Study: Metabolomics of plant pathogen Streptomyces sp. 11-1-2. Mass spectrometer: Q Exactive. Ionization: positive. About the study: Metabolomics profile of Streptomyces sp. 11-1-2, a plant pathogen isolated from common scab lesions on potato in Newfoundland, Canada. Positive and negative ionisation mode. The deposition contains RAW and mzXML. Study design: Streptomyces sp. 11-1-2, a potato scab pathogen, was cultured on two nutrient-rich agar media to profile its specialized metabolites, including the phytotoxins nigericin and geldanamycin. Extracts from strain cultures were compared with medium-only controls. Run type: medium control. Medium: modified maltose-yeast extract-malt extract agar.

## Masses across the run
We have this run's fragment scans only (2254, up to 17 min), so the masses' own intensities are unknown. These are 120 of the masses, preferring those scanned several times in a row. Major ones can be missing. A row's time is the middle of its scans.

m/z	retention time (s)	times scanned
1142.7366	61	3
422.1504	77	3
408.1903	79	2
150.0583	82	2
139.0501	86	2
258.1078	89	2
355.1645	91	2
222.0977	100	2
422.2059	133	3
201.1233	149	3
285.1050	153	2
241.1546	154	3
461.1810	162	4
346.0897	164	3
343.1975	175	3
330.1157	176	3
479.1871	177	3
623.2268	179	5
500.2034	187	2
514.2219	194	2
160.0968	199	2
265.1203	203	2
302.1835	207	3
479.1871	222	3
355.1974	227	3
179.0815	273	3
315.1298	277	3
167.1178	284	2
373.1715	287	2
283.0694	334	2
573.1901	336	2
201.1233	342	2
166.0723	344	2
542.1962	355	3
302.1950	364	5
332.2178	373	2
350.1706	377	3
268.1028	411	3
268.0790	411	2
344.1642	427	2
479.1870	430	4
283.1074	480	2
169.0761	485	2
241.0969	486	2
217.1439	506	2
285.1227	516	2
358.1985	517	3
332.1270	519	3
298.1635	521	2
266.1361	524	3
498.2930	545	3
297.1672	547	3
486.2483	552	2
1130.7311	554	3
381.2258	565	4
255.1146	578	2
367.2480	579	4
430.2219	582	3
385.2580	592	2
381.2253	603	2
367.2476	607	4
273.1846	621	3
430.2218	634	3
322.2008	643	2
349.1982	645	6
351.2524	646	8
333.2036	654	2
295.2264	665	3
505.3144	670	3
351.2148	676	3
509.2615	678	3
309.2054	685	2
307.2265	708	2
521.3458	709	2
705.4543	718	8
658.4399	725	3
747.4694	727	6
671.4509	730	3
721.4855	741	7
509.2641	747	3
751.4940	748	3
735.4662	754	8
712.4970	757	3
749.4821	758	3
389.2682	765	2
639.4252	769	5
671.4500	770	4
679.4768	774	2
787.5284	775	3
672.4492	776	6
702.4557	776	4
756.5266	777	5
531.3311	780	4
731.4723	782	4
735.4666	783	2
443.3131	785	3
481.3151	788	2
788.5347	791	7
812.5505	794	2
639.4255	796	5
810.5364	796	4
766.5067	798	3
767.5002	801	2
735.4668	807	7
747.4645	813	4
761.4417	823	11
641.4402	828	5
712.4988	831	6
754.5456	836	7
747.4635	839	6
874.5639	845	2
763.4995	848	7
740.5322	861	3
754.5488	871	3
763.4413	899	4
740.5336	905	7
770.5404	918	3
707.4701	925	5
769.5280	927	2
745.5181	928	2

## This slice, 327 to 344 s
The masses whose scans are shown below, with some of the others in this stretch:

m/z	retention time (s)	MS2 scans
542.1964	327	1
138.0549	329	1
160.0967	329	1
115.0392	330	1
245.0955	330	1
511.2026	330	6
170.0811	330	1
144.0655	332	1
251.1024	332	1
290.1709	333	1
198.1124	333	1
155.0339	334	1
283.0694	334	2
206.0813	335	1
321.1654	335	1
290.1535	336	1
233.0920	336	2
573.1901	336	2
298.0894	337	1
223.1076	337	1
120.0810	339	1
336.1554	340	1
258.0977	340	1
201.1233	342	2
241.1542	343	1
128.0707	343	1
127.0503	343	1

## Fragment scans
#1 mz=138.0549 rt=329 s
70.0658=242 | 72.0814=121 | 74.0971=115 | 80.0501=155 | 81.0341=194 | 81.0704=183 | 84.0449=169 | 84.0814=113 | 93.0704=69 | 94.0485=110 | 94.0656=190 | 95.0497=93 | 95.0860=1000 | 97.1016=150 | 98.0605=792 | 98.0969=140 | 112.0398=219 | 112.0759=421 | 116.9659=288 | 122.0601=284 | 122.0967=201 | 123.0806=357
Best ion formula, uncertain: C7H8NO2+. Some main peaks are unassigned, so the spectrum may be mixed.

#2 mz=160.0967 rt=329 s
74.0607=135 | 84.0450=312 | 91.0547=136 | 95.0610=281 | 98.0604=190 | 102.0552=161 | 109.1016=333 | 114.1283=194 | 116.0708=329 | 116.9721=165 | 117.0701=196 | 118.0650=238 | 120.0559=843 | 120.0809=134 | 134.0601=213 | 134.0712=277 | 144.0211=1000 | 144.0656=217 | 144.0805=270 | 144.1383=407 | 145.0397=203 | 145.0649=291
Best ion formula, uncertain: C7H14NO3+. Some main peaks are unassigned, so the spectrum may be mixed.

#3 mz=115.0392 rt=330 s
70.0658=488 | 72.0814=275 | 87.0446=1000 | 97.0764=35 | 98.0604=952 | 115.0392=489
Precursor loses CO to 87.0446. Fragments with one fitting formula: 87.0446 C4H7O2+.

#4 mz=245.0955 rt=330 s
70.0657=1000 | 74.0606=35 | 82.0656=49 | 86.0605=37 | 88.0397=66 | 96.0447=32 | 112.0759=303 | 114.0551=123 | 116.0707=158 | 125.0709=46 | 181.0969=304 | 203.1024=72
Best ion formula, uncertain: C10H17N2O3S+. Estimated probability 0.76. Class: Carboxylic acids and derivatives.
Structure candidates for C10H16N2O3S [M+H]+, most likely first:
Cyclo(L-Pro-OMet), C[S+]([O-])CCC1NC(=O)C2CCCN2C1=O, p=0.10
other, p=0.90
Peak assignments:
m/z 181.0969 C9H13N2O2+ (loss of CH4OS)
m/z 125.0709 C6H9N2O+ (loss of C4H8O2S)
m/z 116.0707 C5H10NO2+ (loss of C5H7NOS)
m/z 114.0551 C5H8NO2+ (loss of C5H9NOS)
m/z 112.0759 C6H10NO+ (loss of C4H7NO2S)
m/z 88.0397 C3H6NO2+ (loss of C7H11NOS)
m/z 82.0656 C5H8N+ (loss of C5H9NO3S)
m/z 70.0657 C4H8N+ (loss of C6H9NO3S)

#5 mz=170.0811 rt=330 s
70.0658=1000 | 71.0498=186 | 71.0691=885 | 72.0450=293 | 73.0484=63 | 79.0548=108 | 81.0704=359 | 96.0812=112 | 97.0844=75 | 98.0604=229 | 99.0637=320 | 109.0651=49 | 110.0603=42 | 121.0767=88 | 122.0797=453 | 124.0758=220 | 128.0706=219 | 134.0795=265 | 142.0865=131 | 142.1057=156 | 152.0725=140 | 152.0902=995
Ion formula C8H12NO3+; adduct and structure open.

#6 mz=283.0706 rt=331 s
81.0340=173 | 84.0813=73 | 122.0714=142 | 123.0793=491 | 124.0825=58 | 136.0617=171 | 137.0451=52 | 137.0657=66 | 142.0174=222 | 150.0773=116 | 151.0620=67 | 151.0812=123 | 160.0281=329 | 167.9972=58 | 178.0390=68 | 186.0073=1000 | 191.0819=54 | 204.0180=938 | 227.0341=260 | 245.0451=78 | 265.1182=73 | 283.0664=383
Fragments with one fitting formula: 151.0620 C6H7N4O+, 150.0773 C6H8N5+, 136.0617 C5H6N5+, 122.0714 C6H8N3+, 84.0813 C5H10N+, 81.0340 C5H5O+.

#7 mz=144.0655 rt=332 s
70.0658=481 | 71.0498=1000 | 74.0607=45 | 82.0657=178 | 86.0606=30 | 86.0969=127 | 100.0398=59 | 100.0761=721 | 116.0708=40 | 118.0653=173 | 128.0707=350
Ion formula C6H10NO3+; adduct and structure open. Estimated probability 1.00.
Peak assignments:
m/z 116.0708 C5H10NO2+ (loss of CO)
m/z 100.0761 C5H10NO+ (loss of CO2)
m/z 100.0398 C4H6NO2+ (loss of C2H4O)
m/z 82.0657 C5H8N+ (loss of CH2O3)
m/z 74.0607 C3H8NO+ (loss of C3H2O2)
m/z 71.0498 C4H7O+ (loss of C2H3NO2)
m/z 70.0658 C4H8N+ (loss of C2H2O3)

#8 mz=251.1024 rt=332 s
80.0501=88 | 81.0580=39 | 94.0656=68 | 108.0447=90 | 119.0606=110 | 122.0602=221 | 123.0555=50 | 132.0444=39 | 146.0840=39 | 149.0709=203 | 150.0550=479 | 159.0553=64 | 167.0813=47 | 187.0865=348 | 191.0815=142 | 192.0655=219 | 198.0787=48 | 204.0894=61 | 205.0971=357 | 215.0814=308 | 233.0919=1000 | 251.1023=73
Ion formula C12H15N2O4+; adduct and structure open. Estimated probability 0.99.
Peak assignments:
m/z 251.1023 C12H15N2O4+ precursor
m/z 233.0919 C12H13N2O3+ (loss of H2O)
m/z 215.0814 C12H11N2O2+ (loss of 2 H2O)
m/z 205.0971 C11H13N2O2+ (loss of CH2O2)
m/z 192.0655 C10H10NO3+ (loss of C2H5NO)
m/z 191.0815 C10H11N2O2+ (loss of C2H4O2)
m/z 187.0865 C11H11N2O+ (loss of CH2O2 + H2O)
m/z 167.0813 C8H11N2O2+ (loss of C4H4O2)
m/z 159.0553 C9H7N2O+ (loss of C3H8O3)
m/z 150.0550 C8H8NO2+ (loss of C4H7NO2)
m/z 149.0709 C8H9N2O+ (loss of C4H6O3)
m/z 123.0555 C6H7N2O+ (loss of C6H8O3)
m/z 122.0602 C7H8NO+ (loss of C5H7NO3)
m/z 119.0606 C7H7N2+ (loss of C5H8O4)
m/z 108.0447 C6H6NO+ (loss of C6H9NO3)
m/z 94.0656 C6H8N+ (loss of C6H7NO4)
m/z 80.0501 C5H6N+ (loss of C7H9NO4)

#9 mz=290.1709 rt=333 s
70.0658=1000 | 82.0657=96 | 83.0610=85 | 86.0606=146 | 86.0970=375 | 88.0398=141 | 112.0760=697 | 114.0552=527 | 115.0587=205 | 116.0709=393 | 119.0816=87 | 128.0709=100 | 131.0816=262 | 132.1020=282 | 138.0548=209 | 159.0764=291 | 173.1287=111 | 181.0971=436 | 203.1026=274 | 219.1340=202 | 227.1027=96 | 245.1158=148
Best ion formula, uncertain: C12H24N3O5+. Estimated probability 0.71.
Peak assignments:
m/z 227.1027 C10H15N2O4+
m/z 219.1340 C9H19N2O4+ (loss of C3H5NO)
m/z 203.1026 C8H15N2O4+ (loss of C4H9NO)
m/z 181.0971 C9H13N2O2+
m/z 173.1287 C8H17N2O2+ (loss of C4H7NO3)
m/z 159.0764 C6H11N2O3+ (loss of C6H13NO2)
m/z 138.0548 C7H8NO2+
m/z 132.1020 C6H14NO2+ (loss of C6H10N2O3)
m/z 131.0816 C5H11N2O2+ (loss of C7H13NO3)
m/z 128.0709 C6H10NO2+ (loss of C6H14N2O3)
m/z 119.0816 C4H11N2O2+ (loss of C8H13NO3)
m/z 116.0709 C5H10NO2+ (loss of C7H14N2O3)
m/z 114.0552 C5H8NO2+ (loss of C7H16N2O3)
m/z 112.0760 C6H10NO+ (loss of C6H14N2O4)
m/z 88.0398 C3H6NO2+
m/z 86.0970 C5H12N+
m/z 86.0606 C4H8NO+
m/z 83.0610 C4H7N2+
m/z 82.0657 C5H8N+
m/z 70.0658 C4H8N+

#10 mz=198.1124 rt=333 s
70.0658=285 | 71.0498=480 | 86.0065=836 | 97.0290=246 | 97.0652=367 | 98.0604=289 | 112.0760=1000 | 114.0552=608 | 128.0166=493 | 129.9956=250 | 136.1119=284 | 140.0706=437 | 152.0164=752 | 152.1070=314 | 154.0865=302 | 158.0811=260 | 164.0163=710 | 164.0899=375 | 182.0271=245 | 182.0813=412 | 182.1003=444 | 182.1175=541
Best ion formula, uncertain: C10H16NO3+. Estimated probability 0.63.
Peak assignments:
m/z 182.0813 C9H12NO3+ (loss of CH4)
m/z 158.0811 C7H12NO3+ (loss of C3H4)
m/z 154.0865 C8H12NO2+ (loss of C2H4O)
m/z 152.1070 C9H14NO+ (loss of CH2O2)
m/z 140.0706 C7H10NO2+ (loss of C3H6O)
m/z 136.1119 C9H14N+ (loss of CH2O3)
m/z 114.0552 C5H8NO2+ (loss of C5H8O)
m/z 112.0760 C6H10NO+ (loss of C4H6O2)
m/z 98.0604 C5H8NO+ (loss of C5H8O2)
m/z 97.0652 C6H9O+ (loss of C4H7NO2)
m/z 97.0290 C5H5O2+ (loss of C5H11NO)
m/z 71.0498 C4H7O+ (loss of C6H9NO2)
m/z 70.0658 C4H8N+ (loss of C6H8O3)

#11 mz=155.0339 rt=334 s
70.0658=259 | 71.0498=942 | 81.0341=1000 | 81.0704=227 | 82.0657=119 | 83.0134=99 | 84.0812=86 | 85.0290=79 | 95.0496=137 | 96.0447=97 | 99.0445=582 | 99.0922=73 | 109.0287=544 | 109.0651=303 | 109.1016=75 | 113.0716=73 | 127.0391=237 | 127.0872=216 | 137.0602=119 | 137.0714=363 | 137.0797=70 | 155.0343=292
Precursor loses CO to 127.0391, CH2O2 to 109.0287, C2H2O3 to 81.0341. Fragments with one fitting formula: 127.0391 C6H7O3+, 109.0287 C6H5O2+, 99.0445 C5H7O2+, 95.0496 C6H7O+, 85.0290 C4H5O2+, 81.0341 C5H5O+.

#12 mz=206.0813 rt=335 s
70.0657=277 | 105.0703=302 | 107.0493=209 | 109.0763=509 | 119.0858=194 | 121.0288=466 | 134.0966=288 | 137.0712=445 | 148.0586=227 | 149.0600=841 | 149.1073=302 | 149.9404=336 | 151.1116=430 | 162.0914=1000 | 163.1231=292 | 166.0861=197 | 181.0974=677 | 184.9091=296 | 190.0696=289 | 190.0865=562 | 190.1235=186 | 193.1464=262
C11H12NO3+; most likely C11H11NO3 as [M+H]+. No structure assigned.

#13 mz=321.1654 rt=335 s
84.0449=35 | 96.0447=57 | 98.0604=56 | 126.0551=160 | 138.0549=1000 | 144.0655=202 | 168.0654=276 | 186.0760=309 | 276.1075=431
Ion formula C13H25N2O7+; adduct and structure open. Estimated probability 1.00. Class: Organooxygen compounds.
Peak assignments:
m/z 276.1075 C11H18NO7+ (loss of C2H7N)
m/z 186.0760 C8H12NO4+ (loss of C5H13NO3)
m/z 168.0654 C8H10NO3+
m/z 144.0655 C6H10NO3+ (loss of C7H15NO4)
m/z 138.0549 C7H8NO2+
m/z 126.0551 C6H8NO2+ (loss of C7H17NO5)
m/z 98.0604 C5H8NO+
m/z 96.0447 C5H6NO+

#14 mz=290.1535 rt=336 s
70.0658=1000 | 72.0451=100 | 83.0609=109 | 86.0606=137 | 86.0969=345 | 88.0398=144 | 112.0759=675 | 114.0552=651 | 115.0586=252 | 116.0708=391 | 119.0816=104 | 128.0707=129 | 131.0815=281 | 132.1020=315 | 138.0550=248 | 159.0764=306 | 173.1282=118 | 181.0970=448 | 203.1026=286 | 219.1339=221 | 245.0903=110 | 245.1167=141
Fragments with one fitting formula: 173.1282 C8H17N2O2+, 159.0764 C6H11N2O3+, 132.1020 C6H14NO2+, 131.0815 C5H11N2O2+, 128.0707 C6H10NO2+, 119.0816 C4H11N2O2+, 116.0708 C5H10NO2+, 114.0552 C5H8NO2+, 112.0759 C6H10NO+, 88.0398 C3H6NO2+, 86.0969 C5H12N+, 86.0606 C4H8NO+, 83.0609 C4H7N2+.

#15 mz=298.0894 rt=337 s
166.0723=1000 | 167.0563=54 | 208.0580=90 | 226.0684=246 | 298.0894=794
Ion formula C11H17NNaO7+; adduct and structure open. This ion alone may not settle the call.

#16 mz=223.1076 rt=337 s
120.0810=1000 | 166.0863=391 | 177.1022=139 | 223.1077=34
[M+H]+ of Glycyl-L-phenylalanine (C11H14N2O3); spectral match. NCC(=O)NC(Cc1ccccc1)C(=O)O. Belongs to Organic acids and derivatives > Carboxylic acids and derivatives.
Peak assignments:
m/z 223.1077 C11H15N2O3+ precursor
m/z 177.1022 C10H13N2O+ (loss of CH2O2)
m/z 166.0863 C9H12NO2+ (loss of C2H3NO)
m/z 120.0810 C8H10N+ phenylalanine immonium

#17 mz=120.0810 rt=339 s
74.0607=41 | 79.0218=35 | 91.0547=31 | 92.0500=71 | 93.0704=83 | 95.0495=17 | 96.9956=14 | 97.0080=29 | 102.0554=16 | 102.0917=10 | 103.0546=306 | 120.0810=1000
Ion formula C8H10N+; adduct and structure open. Estimated probability 1.00. Class: Organonitrogen compounds. Possibly formed in the source.
Peak assignments:
m/z 120.0810 C8H10N+ precursor
m/z 103.0546 C8H7+ (loss of NH3)
m/z 93.0704 C7H9+ (loss of HCN)
m/z 92.0500 C6H6N+ (loss of C2H4)
m/z 91.0547 C7H7+ (loss of CH3N)

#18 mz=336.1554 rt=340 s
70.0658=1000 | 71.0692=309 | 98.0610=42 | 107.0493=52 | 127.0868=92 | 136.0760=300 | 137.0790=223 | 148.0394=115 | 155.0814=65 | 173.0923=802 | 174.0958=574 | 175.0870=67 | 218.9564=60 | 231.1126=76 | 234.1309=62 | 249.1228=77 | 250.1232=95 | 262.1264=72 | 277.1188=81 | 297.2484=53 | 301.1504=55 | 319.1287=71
C16H22N3O5+; most likely C16H21N3O5 as [M+H]+. No structure assigned. Estimated probability 0.96.
Structure candidates for C16H21N3O5 [M+H]+, most likely first:
Tyr-Pro-Gly, NC(Cc1ccc(O)cc1)C(=O)N1CCCC1C(=O)NCC(=O)O, p=0.52
other, p=0.48
Peak assignments:
m/z 319.1287 C16H19N2O5+ (loss of NH3)
m/z 277.1188 C14H17N2O4+ (loss of C2H5NO)
m/z 249.1228 C13H17N2O3+ (loss of C3H5NO2)
m/z 231.1126 C13H15N2O2+ (loss of C3H7NO3)
m/z 175.0870 C10H11N2O+ (loss of C6H11NO4)
m/z 173.0923 C7H13N2O3+ (loss of C9H9NO2)
m/z 155.0814 C7H11N2O2+ (loss of C9H11NO3)
m/z 148.0394 C8H6NO2+ (loss of C8H16N2O3)
m/z 136.0760 C8H10NO+
m/z 127.0868 C6H11N2O+
m/z 107.0493 C7H7O+
m/z 98.0610 C5H8NO+
m/z 70.0658 C4H8N+

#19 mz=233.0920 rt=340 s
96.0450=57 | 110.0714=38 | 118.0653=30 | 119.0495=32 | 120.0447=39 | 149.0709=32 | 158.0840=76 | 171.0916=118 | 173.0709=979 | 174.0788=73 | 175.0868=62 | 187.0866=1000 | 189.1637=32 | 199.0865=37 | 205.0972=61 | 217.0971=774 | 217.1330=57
C12H13N2O3+; most likely C12H12N2O3 as [M+H]+. No structure assigned. Estimated probability 0.84.
Peak assignments:
m/z 205.0972 C11H13N2O2+ (loss of CO)
m/z 187.0866 C11H11N2O+ (loss of CH2O2)
m/z 175.0868 C10H11N2O+ (loss of C2H2O2)
m/z 173.0709 C10H9N2O+ (loss of C2H4O2)
m/z 171.0916 C11H11N2+ (loss of CH2O3)
m/z 96.0450 C5H6NO+ (loss of C7H7NO2)

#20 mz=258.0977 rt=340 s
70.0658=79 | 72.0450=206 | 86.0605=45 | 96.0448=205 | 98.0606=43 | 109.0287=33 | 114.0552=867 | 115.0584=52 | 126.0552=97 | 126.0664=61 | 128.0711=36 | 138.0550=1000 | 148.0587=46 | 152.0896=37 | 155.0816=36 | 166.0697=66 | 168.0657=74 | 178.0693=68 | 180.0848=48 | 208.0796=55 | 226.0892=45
Ion formula C11H16NO6+; adduct and structure open. Estimated probability 0.98.
Structure candidates for C11H17NO7 [M+H-H2O]+, most likely first:
C=CC(=O)N(C(C)=O)C1C(O)OC(CO)C(O)C1O, p=0.25
CC(O)=NC1C2OCC(O2)C(O)C1OC(C)C(=O)O, p=0.03
other, p=0.72
Peak assignments:
m/z 168.0657 C8H10NO3+ (loss of C3H6O3)
m/z 138.0550 C7H8NO2+ (loss of C4H8O4)
m/z 126.0552 C6H8NO2+ (loss of C5H8O4)
m/z 114.0552 C5H8NO2+ (loss of C6H8O4)
m/z 98.0606 C5H8NO+ (loss of C6H8O5)
m/z 96.0448 C5H6NO+ (loss of C6H10O5)
m/z 86.0605 C4H8NO+ (loss of C7H8O5)
m/z 72.0450 C3H6NO+ (loss of C8H10O5)
m/z 70.0658 C4H8N+ (loss of C7H8O6)

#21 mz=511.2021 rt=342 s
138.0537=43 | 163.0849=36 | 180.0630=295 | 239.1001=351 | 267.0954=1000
Best ion formula, uncertain: C20H32N4NaO10+. Estimated probability 0.56.
Peak assignments:
m/z 267.0954 C10H16N2NaO5+
m/z 239.1001 C9H16N2NaO4+
m/z 180.0630 C7H11NNaO3+

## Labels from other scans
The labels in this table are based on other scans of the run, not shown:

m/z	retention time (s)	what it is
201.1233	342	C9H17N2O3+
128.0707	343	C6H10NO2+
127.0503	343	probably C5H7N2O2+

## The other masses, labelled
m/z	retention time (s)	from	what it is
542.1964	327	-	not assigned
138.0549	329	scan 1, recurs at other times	tentatively C7H8NO2+ (the spectrum may be mixed) (perhaps background, or a peak's tail)
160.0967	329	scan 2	tentatively C7H14NO3+ (the spectrum may be mixed)
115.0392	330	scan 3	not assigned
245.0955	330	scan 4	tentatively C10H17N2O3S+
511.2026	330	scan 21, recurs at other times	tentatively C20H32N4NaO10+ (perhaps background, or a peak's tail)
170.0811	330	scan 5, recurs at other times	probably C8H12NO3+ (perhaps background, or a peak's tail)
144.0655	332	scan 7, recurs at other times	C6H10NO3+ (perhaps background, or a peak's tail)
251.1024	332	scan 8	C12H15N2O4+
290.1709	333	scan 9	tentatively C12H24N3O5+
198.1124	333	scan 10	tentatively C10H16NO3+
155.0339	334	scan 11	not assigned
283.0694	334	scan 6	not assigned
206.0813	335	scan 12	probably C11H11NO3 [M+H]+
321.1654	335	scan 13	C13H25N2O7+
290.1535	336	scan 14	not assigned
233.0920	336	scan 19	probably C12H12N2O3 [M+H]+
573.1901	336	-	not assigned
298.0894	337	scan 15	probably C11H17NNaO7+
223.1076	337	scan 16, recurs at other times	putatively Glycyl-L-phenylalanine, C11H14N2O3 [M+H]+ (perhaps background, or a peak's tail)
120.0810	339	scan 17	C8H10N+
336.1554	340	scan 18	probably C16H21N3O5 [M+H]+
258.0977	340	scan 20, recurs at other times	C11H16NO6+ (perhaps background, or a peak's tail)
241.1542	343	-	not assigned